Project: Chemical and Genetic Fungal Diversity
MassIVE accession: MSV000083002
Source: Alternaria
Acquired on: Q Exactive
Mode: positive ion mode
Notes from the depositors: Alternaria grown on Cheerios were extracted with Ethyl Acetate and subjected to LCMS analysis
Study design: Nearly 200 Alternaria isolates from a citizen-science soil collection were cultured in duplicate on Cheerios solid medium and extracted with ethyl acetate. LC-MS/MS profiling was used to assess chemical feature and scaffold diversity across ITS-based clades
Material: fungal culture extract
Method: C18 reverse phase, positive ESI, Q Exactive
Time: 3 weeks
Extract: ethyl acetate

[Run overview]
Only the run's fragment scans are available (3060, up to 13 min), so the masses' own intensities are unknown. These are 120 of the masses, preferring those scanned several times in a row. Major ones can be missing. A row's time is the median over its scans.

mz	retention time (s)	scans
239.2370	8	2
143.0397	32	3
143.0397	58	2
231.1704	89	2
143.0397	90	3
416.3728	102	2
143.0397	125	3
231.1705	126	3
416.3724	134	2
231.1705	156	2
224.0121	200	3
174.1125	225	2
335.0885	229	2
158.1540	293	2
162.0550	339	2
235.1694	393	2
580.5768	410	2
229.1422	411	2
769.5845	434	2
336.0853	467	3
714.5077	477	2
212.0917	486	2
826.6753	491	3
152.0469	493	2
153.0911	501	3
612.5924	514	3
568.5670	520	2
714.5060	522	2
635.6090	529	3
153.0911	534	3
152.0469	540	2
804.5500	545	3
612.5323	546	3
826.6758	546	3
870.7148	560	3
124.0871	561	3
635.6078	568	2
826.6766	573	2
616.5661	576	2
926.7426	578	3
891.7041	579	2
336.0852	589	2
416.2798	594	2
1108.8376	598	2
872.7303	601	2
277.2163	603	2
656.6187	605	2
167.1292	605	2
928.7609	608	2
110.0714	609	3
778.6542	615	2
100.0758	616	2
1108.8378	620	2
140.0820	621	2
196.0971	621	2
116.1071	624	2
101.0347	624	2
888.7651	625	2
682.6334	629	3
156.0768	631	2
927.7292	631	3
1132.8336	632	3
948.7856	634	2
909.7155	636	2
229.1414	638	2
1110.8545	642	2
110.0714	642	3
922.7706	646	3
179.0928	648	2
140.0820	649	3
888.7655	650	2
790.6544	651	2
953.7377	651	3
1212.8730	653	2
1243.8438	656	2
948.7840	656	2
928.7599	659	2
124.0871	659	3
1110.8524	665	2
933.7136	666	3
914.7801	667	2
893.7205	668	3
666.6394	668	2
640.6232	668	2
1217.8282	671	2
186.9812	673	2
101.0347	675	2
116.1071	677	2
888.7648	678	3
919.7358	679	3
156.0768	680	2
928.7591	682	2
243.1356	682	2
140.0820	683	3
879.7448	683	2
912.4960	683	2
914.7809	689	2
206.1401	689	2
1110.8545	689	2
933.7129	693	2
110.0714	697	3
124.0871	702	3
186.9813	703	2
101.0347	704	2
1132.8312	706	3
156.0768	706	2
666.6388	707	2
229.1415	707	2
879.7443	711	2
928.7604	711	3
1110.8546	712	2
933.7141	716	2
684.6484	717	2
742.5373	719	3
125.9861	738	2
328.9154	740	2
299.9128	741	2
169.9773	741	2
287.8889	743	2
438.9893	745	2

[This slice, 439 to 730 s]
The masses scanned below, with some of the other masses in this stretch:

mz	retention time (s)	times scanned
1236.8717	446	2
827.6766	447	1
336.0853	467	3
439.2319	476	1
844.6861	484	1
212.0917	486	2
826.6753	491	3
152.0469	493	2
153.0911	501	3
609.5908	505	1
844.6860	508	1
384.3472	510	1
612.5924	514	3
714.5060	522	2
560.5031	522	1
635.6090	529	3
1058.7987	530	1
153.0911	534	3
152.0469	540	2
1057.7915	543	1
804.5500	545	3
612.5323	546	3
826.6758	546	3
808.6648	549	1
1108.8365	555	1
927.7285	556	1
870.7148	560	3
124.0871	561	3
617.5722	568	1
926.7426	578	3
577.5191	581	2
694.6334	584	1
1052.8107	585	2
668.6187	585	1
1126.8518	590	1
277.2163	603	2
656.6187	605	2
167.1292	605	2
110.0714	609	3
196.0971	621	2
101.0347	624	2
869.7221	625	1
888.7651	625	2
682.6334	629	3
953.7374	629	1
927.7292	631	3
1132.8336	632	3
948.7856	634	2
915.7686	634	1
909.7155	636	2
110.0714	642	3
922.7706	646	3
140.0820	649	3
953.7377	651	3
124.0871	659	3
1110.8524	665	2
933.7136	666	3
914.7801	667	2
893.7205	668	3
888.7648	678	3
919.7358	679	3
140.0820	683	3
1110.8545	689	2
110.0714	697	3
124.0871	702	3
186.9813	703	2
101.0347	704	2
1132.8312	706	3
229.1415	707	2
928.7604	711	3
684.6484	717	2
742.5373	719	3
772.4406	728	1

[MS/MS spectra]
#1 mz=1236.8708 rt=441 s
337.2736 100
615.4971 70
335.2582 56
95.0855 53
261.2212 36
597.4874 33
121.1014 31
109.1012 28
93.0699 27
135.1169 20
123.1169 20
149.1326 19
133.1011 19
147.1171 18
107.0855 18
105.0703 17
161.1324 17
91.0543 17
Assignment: Low-mass fragments fit 161.1324 C12H17+, 149.1326 C11H17+, 147.1171 C11H15+, 135.1169 C10H15+, 133.1011 C10H13+, 123.1169 C9H15+, 121.1014 C9H13+, 109.1012 C8H13+, 107.0855 C8H11+, 105.0703 C8H9+, 95.0855 C7H11+, 93.0699 C7H9+, 91.0543 C7H7+. No confident formula. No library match.

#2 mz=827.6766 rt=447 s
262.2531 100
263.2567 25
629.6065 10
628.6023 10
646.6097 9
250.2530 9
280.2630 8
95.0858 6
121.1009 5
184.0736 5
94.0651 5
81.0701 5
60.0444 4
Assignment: Low-mass fragments fit 121.1009 C9H13+, 95.0858 C7H11+, 94.0651 C6H8N+, 81.0701 C6H9+. No confident formula. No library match.

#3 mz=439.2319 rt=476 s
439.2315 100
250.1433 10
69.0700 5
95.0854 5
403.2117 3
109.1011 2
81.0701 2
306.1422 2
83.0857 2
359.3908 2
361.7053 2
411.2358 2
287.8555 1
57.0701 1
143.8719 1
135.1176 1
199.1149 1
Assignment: Mass differences fit 2 H2O to 403.2117. Low-mass fragments fit 109.1011 C8H13+, 95.0854 C7H11+, 83.0857 C6H11+, 81.0701 C6H9+, 69.0700 C5H9+, 57.0701 C4H9+. No confident formula. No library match.

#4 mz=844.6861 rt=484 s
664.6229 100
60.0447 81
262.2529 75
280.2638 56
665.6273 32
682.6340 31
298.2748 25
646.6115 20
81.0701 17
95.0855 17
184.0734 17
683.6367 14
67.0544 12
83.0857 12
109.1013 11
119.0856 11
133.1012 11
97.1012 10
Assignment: Tentatively the lipid HexCer 42:1;O4 (C48H93NO10, [M+H]+). Estimated probability 0.63.
Peaks:
m/z 682.6340 C42H84NO5+ (C6H10O5 lost)
m/z 664.6229 C42H82NO4+ (C6H12O6 lost)
m/z 646.6115 C42H80NO3+ (C6H14O7 lost)
m/z 298.2748 C18H36NO2+
m/z 280.2638 C18H34NO+
m/z 262.2529 C18H32N+
m/z 133.1012 C10H13+
m/z 119.0856 C9H11+
m/z 109.1013 C8H13+
m/z 97.1012 C7H13+
m/z 95.0855 C7H11+
m/z 83.0857 C6H11+
m/z 81.0701 C6H9+
m/z 67.0544 C5H7+
m/z 60.0447 C2H6NO+

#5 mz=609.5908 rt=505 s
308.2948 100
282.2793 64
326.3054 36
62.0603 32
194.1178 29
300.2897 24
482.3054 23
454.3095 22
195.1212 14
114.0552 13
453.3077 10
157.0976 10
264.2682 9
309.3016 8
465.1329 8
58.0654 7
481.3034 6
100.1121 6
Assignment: Low-mass fragments fit 157.0976 C7H13N2O2+, 114.0552 C5H8NO2+, 100.1121 C6H14N+, 62.0603 C2H8NO+, 58.0654 C3H8N+. Ranked ion formulas (unconfirmed): C38H77N2O3+ 0.13. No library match.

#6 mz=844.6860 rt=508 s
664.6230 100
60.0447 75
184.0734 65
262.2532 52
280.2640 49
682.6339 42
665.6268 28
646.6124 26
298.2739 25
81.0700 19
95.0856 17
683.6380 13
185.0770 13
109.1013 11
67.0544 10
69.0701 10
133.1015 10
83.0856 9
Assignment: Mass differences fit C6H10O5 to 682.6339, C6H12O6 to 664.6230. Low-mass fragments fit 133.1015 C10H13+, 109.1013 C8H13+, 95.0856 C7H11+, 83.0856 C6H11+, 81.0700 C6H9+, 69.0701 C5H9+, 67.0544 C5H7+, 60.0447 C2H6NO+. No confident formula. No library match.

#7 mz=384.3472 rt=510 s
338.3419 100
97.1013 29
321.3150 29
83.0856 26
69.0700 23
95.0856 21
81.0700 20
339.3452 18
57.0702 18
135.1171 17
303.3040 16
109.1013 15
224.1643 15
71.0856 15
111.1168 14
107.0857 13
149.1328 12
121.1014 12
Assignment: Likely formula C23H45NO3 ([M+H]+, ion C23H46NO3+). Estimated probability 0.94.
Ranked candidates for C23H45NO3 [M+H]+:
0.14 23-amino-23-oxotricosanoic acid, NC(=O)CCCCCCCCCCCCCCCCCCCCCC(=O)O
0.86 not listed
Peaks:
m/z 338.3419 C22H44NO+ (CH2O2 lost)
m/z 321.3150 C22H41O+ (CH5NO2 lost)
m/z 303.3040 C22H39+
m/z 149.1328 C11H17+
m/z 135.1171 C10H15+
m/z 121.1014 C9H13+
m/z 111.1168 C8H15+
m/z 109.1013 C8H13+
m/z 107.0857 C8H11+
m/z 97.1013 C7H13+
m/z 95.0856 C7H11+
m/z 83.0856 C6H11+
m/z 81.0700 C6H9+
m/z 71.0856 C5H11+
m/z 69.0700 C5H9+
m/z 57.0702 C4H9+

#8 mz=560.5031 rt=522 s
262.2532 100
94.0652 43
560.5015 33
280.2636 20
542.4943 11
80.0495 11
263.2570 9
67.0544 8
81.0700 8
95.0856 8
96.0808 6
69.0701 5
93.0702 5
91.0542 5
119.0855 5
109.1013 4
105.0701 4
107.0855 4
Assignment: Likely formula C36H65NO3 ([M+H]+, ion C36H66NO3+). Estimated probability 0.91.
Peaks:
m/z 560.5015 precursor
m/z 542.4943 C36H64NO2+ (H2O lost)
m/z 280.2636 C18H34NO+
m/z 262.2532 C18H32N+
m/z 119.0855 C9H11+
m/z 109.1013 C8H13+
m/z 107.0855 C8H11+
m/z 105.0701 C8H9+
m/z 96.0808 C6H10N+
m/z 95.0856 C7H11+
m/z 94.0652 C6H8N+
m/z 93.0702 C7H9+
m/z 91.0542 C7H7+
m/z 81.0700 C6H9+
m/z 80.0495 C5H6N+
m/z 69.0701 C5H9+
m/z 67.0544 C5H7+

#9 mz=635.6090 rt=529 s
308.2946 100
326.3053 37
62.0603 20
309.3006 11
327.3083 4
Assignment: Ranked ion formulas (unconfirmed): C40H79N2O3+ 0.80. The first would be C40H78N2O3 as [M+H]+. Assuming C40H79N2O3+: assigned ions: 326.3053 C20H40NO2+, 308.2946 C20H38NO+, 62.0603 C2H8NO+. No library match.

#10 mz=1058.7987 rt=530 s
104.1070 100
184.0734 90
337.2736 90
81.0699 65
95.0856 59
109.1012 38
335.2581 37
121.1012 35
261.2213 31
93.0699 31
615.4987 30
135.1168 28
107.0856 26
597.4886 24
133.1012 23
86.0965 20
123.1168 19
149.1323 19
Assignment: Low-mass fragments fit 149.1323 C11H17+, 135.1168 C10H15+, 133.1012 C10H13+, 123.1168 C9H15+, 121.1012 C9H13+, 109.1012 C8H13+, 107.0856 C8H11+, 104.1070 C5H14NO+, 95.0856 C7H11+, 93.0699 C7H9+, 86.0965 C5H12N+, 81.0699 C6H9+. No confident formula. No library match.

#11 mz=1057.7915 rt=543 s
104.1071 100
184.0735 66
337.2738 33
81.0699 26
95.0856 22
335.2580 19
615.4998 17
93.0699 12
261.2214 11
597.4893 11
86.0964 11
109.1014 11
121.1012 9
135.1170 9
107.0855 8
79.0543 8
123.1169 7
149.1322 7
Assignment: Low-mass fragments fit 149.1322 C11H17+, 135.1170 C10H15+, 123.1169 C9H15+, 121.1012 C9H13+, 109.1014 C8H13+, 107.0855 C8H11+, 104.1071 C5H14NO+, 95.0856 C7H11+, 93.0699 C7H9+, 86.0964 C5H12N+, 81.0699 C6H9+, 79.0543 C6H7+. No confident formula. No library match.

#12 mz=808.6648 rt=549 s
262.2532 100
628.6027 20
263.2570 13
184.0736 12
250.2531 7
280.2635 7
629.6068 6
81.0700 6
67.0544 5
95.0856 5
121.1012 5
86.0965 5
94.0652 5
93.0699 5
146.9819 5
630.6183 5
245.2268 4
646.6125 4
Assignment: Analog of HexCer 40:3;O2; mass difference +28.0313, +C2H4. That gives C48H89NO8 ([M+H]+). Likely change: C2H4 more (chain two carbons longer, or two methyls). The scaffold is a hypothesis.
Peaks:
m/z 646.6125 C42H80NO3+ (C6H10O5 lost)
m/z 630.6183 C42H80NO2+ (C6H10O6 lost)
m/z 628.6027 C42H78NO2+ (C6H12O6 lost)
m/z 280.2635 C18H34NO+
m/z 262.2532 C18H32N+
m/z 250.2531 C17H32N+
m/z 245.2268 C18H29+
m/z 121.1012 C9H13+
m/z 95.0856 C7H11+
m/z 94.0652 C6H8N+
m/z 93.0699 C7H9+

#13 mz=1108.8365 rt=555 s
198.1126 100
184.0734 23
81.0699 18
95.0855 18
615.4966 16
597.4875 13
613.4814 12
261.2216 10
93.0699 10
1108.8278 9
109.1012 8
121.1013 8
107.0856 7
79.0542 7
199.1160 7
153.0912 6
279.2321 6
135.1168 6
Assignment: Low-mass fragments fit 153.0912 C9H13O2+, 135.1168 C10H15+, 121.1013 C9H13+, 109.1012 C8H13+, 107.0856 C8H11+, 95.0855 C7H11+, 93.0699 C7H9+, 81.0699 C6H9+, 79.0542 C6H7+. No confident formula. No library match.

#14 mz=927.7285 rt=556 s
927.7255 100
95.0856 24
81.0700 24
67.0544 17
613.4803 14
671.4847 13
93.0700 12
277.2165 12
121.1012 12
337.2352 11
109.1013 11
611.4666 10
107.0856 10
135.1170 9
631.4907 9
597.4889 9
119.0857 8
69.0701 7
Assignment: Best ion formula, uncertain: C55H100NaO9+. This ion alone may not settle the call. Estimated probability 0.58.
Peaks:
m/z 927.7255 precursor
m/z 671.4847 C39H68NaO7+
m/z 631.4907 C37H68NaO6+
m/z 613.4803 C37H66NaO5+
m/z 611.4666 C37H64NaO5+
m/z 597.4889 C39H65O4+
m/z 337.2352 C18H34NaO4+
m/z 277.2165 C18H29O2+
m/z 135.1170 C10H15+
m/z 121.1012 C9H13+
m/z 119.0857 C9H11+
m/z 109.1013 C8H13+
m/z 107.0856 C8H11+
m/z 95.0856 C7H11+
m/z 93.0700 C7H9+
m/z 81.0700 C6H9+
m/z 69.0701 C5H9+
m/z 67.0544 C5H7+

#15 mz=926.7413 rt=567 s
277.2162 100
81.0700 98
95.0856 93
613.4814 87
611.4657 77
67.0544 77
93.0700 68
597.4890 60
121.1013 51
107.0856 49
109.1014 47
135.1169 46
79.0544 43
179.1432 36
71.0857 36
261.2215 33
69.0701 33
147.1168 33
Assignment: Best ion formula, uncertain: C57H100NO8+. This ion alone may not settle the call. Estimated probability 0.68.
Peaks:
m/z 613.4814 C39H65O5+
m/z 611.4657 C39H63O5+
m/z 597.4890 C39H65O4+
m/z 277.2162 C18H29O2+
m/z 261.2215 C18H29O+
m/z 179.1432 C12H19O+
m/z 147.1168 C11H15+
m/z 135.1169 C10H15+
m/z 121.1013 C9H13+
m/z 109.1014 C8H13+
m/z 107.0856 C8H11+
m/z 95.0856 C7H11+
m/z 93.0700 C7H9+
m/z 81.0700 C6H9+
m/z 79.0544 C6H7+
m/z 71.0857 C5H11+
m/z 69.0701 C5H9+
m/z 67.0544 C5H7+

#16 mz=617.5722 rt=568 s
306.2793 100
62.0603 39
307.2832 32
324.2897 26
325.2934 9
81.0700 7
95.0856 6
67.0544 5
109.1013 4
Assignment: Low-mass fragments fit 95.0856 C7H11+, 81.0700 C6H9+, 62.0603 C2H8NO+. No confident formula. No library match.

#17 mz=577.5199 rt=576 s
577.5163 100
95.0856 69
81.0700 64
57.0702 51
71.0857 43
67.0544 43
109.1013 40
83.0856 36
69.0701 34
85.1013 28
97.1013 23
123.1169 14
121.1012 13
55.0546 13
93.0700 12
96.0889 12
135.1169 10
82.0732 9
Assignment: Best ion formula, uncertain: C37H69O4+.
Peaks:
m/z 577.5163 precursor
m/z 135.1169 C10H15+
m/z 123.1169 C9H15+
m/z 121.1012 C9H13+
m/z 109.1013 C8H13+
m/z 97.1013 C7H13+
m/z 95.0856 C7H11+
m/z 93.0700 C7H9+
m/z 85.1013 C6H13+
m/z 83.0856 C6H11+
m/z 81.0700 C6H9+
m/z 71.0857 C5H11+
m/z 69.0701 C5H9+
m/z 67.0544 C5H7+
m/z 57.0702 C4H9+
m/z 55.0546 C4H7+

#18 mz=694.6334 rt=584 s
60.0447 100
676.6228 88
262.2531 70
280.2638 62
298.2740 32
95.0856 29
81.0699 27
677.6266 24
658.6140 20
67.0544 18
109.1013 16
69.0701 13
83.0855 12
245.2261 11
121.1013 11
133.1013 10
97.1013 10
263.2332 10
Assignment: Tentatively the lipid Cer 43:2;O4 (C43H83NO5, [M+H]+). Estimated probability 0.62.
Peaks:
m/z 676.6228 C43H82NO4+ (H2O lost)
m/z 658.6140 C43H80NO3+ (2 H2O lost)
m/z 298.2740 C18H36NO2+
m/z 280.2638 C18H34NO+
m/z 262.2531 C18H32N+
m/z 245.2261 C18H29+
m/z 133.1013 C10H13+
m/z 121.1013 C9H13+
m/z 109.1013 C8H13+
m/z 97.1013 C7H13+
m/z 95.0856 C7H11+
m/z 83.0855 C6H11+
m/z 81.0699 C6H9+
m/z 69.0701 C5H9+
m/z 67.0544 C5H7+
m/z 60.0447 C2H6NO+

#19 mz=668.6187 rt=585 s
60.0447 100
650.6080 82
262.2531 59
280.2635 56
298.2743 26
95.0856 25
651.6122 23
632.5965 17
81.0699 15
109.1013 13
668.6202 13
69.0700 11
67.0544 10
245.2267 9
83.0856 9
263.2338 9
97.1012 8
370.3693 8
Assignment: Likely formula C41H81NO5 ([M+H]+, ion C41H82NO5+). Estimated probability 0.85.
Peaks:
m/z 668.6202 precursor
m/z 650.6080 C41H80NO4+ (H2O lost)
m/z 632.5965 C41H78NO3+ (2 H2O lost)
m/z 370.3693 C23H48NO2+
m/z 298.2743 C18H36NO2+
m/z 280.2635 C18H34NO+
m/z 262.2531 C18H32N+
m/z 245.2267 C18H29+
m/z 109.1013 C8H13+
m/z 97.1012 C7H13+
m/z 95.0856 C7H11+
m/z 83.0856 C6H11+
m/z 81.0699 C6H9+
m/z 69.0700 C5H9+
m/z 67.0544 C5H7+
m/z 60.0447 C2H6NO+

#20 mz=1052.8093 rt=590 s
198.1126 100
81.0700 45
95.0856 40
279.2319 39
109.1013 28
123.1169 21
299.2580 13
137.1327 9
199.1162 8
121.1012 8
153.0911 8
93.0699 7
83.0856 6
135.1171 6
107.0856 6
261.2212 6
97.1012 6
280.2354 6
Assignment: Low-mass fragments fit 137.1327 C10H17+, 135.1171 C10H15+, 123.1169 C9H15+, 121.1012 C9H13+, 109.1013 C8H13+, 107.0856 C8H11+, 97.1012 C7H13+, 95.0856 C7H11+, 93.0699 C7H9+, 83.0856 C6H11+, 81.0700 C6H9+. No confident formula. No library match.

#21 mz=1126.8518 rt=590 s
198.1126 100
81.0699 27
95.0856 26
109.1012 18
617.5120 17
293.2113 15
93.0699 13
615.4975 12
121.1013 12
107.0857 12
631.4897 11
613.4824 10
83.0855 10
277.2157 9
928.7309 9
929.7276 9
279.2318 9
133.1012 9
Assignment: Low-mass fragments fit 133.1012 C10H13+, 121.1013 C9H13+, 109.1012 C8H13+, 107.0857 C8H11+, 95.0856 C7H11+, 93.0699 C7H9+, 83.0855 C6H11+, 81.0699 C6H9+. No confident formula. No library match.

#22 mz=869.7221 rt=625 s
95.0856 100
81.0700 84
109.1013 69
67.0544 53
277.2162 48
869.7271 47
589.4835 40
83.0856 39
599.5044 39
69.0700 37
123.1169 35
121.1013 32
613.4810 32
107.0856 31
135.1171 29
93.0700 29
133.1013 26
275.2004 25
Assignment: Low-mass fragments fit 135.1171 C10H15+, 133.1013 C10H13+, 123.1169 C9H15+, 121.1013 C9H13+, 109.1013 C8H13+, 107.0856 C8H11+, 95.0856 C7H11+, 93.0700 C7H9+, 83.0856 C6H11+, 81.0700 C6H9+, 69.0700 C5H9+, 67.0544 C5H7+. No confident formula. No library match.

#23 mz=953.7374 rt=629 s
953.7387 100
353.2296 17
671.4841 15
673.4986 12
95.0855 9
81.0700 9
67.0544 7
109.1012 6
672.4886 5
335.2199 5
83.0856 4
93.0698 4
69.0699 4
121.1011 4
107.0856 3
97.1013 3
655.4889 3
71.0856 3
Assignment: Best ion formula, uncertain: C57H102NaO9+.
Peaks:
m/z 953.7387 precursor
m/z 671.4841 C39H68NaO7+
m/z 655.4889 C39H68NaO6+
m/z 353.2296 C18H34NaO5+
m/z 335.2199 C18H32NaO4+
m/z 121.1011 C9H13+
m/z 109.1012 C8H13+
m/z 107.0856 C8H11+
m/z 97.1013 C7H13+
m/z 95.0855 C7H11+
m/z 93.0698 C7H9+
m/z 83.0856 C6H11+
m/z 81.0700 C6H9+
m/z 71.0856 C5H11+
m/z 69.0699 C5H9+
m/z 67.0544 C5H7+

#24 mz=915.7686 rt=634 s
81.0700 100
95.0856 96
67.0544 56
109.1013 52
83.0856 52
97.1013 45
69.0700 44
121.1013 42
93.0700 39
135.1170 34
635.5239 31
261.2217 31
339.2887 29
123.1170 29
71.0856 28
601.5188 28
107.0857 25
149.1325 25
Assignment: Best ion formula, uncertain: C57H103O8+.
Peaks:
m/z 635.5239 C39H71O6+
m/z 601.5188 C39H69O4+
m/z 339.2887 C21H39O3+
m/z 261.2217 C18H29O+
m/z 149.1325 C11H17+
m/z 135.1170 C10H15+
m/z 123.1170 C9H15+
m/z 121.1013 C9H13+
m/z 109.1013 C8H13+
m/z 107.0857 C8H11+
m/z 97.1013 C7H13+
m/z 95.0856 C7H11+
m/z 93.0700 C7H9+
m/z 83.0856 C6H11+
m/z 81.0700 C6H9+
m/z 71.0856 C5H11+
m/z 69.0700 C5H9+
m/z 67.0544 C5H7+

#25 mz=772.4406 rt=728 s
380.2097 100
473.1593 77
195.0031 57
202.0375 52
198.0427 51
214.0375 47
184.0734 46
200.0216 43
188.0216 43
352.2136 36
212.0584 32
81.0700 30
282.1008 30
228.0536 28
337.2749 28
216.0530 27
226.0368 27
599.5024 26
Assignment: Low-mass fragments fit 81.0700 C6H9+. No confident formula. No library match.

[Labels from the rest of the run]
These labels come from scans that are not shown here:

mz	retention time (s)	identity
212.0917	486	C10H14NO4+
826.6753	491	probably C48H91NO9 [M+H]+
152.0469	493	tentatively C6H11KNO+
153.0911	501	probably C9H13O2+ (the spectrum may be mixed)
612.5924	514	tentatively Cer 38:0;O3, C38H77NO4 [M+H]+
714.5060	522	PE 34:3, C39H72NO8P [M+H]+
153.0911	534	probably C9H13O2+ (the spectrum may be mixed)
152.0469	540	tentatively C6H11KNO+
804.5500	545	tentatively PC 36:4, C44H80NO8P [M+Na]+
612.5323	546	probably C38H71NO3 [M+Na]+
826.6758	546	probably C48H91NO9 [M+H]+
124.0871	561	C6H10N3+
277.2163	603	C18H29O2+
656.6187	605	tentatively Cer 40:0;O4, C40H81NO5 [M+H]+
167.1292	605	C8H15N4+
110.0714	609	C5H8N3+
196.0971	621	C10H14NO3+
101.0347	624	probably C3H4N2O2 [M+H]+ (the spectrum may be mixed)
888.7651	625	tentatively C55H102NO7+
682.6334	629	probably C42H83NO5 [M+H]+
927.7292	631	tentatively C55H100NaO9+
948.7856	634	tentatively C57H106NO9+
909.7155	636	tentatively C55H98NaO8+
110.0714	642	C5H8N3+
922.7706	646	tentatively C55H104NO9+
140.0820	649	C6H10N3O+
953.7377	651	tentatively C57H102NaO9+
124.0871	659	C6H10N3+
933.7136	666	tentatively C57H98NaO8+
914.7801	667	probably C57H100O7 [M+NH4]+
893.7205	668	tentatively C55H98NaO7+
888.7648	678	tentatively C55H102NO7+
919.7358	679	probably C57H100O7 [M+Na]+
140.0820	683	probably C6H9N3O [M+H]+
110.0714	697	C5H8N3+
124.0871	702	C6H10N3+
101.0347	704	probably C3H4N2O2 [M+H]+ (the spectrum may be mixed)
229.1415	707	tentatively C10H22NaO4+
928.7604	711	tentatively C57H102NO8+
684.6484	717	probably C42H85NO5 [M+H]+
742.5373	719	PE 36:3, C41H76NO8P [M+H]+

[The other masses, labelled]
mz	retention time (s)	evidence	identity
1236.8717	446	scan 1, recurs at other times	unlabelled (perhaps background, or a peak's tail)
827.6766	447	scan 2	unlabelled
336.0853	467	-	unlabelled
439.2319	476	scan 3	unlabelled
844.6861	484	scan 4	tentatively HexCer 42:1;O4, C48H93NO10 [M+H]+
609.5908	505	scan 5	unlabelled
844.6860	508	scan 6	unlabelled
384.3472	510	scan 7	probably C23H45NO3 [M+H]+
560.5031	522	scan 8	probably C36H65NO3 [M+H]+
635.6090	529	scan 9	unlabelled
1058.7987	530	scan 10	unlabelled
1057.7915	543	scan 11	unlabelled
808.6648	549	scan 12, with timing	probably [M+H-H2O]+ of the molecule that gives 826.6758 (C48H91NO9)
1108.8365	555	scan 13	unlabelled
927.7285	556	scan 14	tentatively C55H100NaO9+
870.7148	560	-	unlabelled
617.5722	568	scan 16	unlabelled
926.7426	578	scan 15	tentatively C57H100NO8+
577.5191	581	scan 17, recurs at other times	tentatively C37H69O4+ (perhaps background, or a peak's tail)
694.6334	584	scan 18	tentatively Cer 43:2;O4, C43H83NO5 [M+H]+
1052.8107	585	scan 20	unlabelled
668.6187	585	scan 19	probably C41H81NO5 [M+H]+
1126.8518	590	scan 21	unlabelled
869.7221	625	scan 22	unlabelled
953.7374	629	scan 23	tentatively C57H102NaO9+
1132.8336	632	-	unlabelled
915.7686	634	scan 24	tentatively C57H103O8+
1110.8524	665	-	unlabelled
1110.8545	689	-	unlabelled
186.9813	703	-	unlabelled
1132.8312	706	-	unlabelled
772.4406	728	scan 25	unlabelled

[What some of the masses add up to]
- At 546 s, 2 masses probably come from one molecule, C48H91NO9: 826.6758 [M+H]+ and 808.6648 [M+H-H2O]+.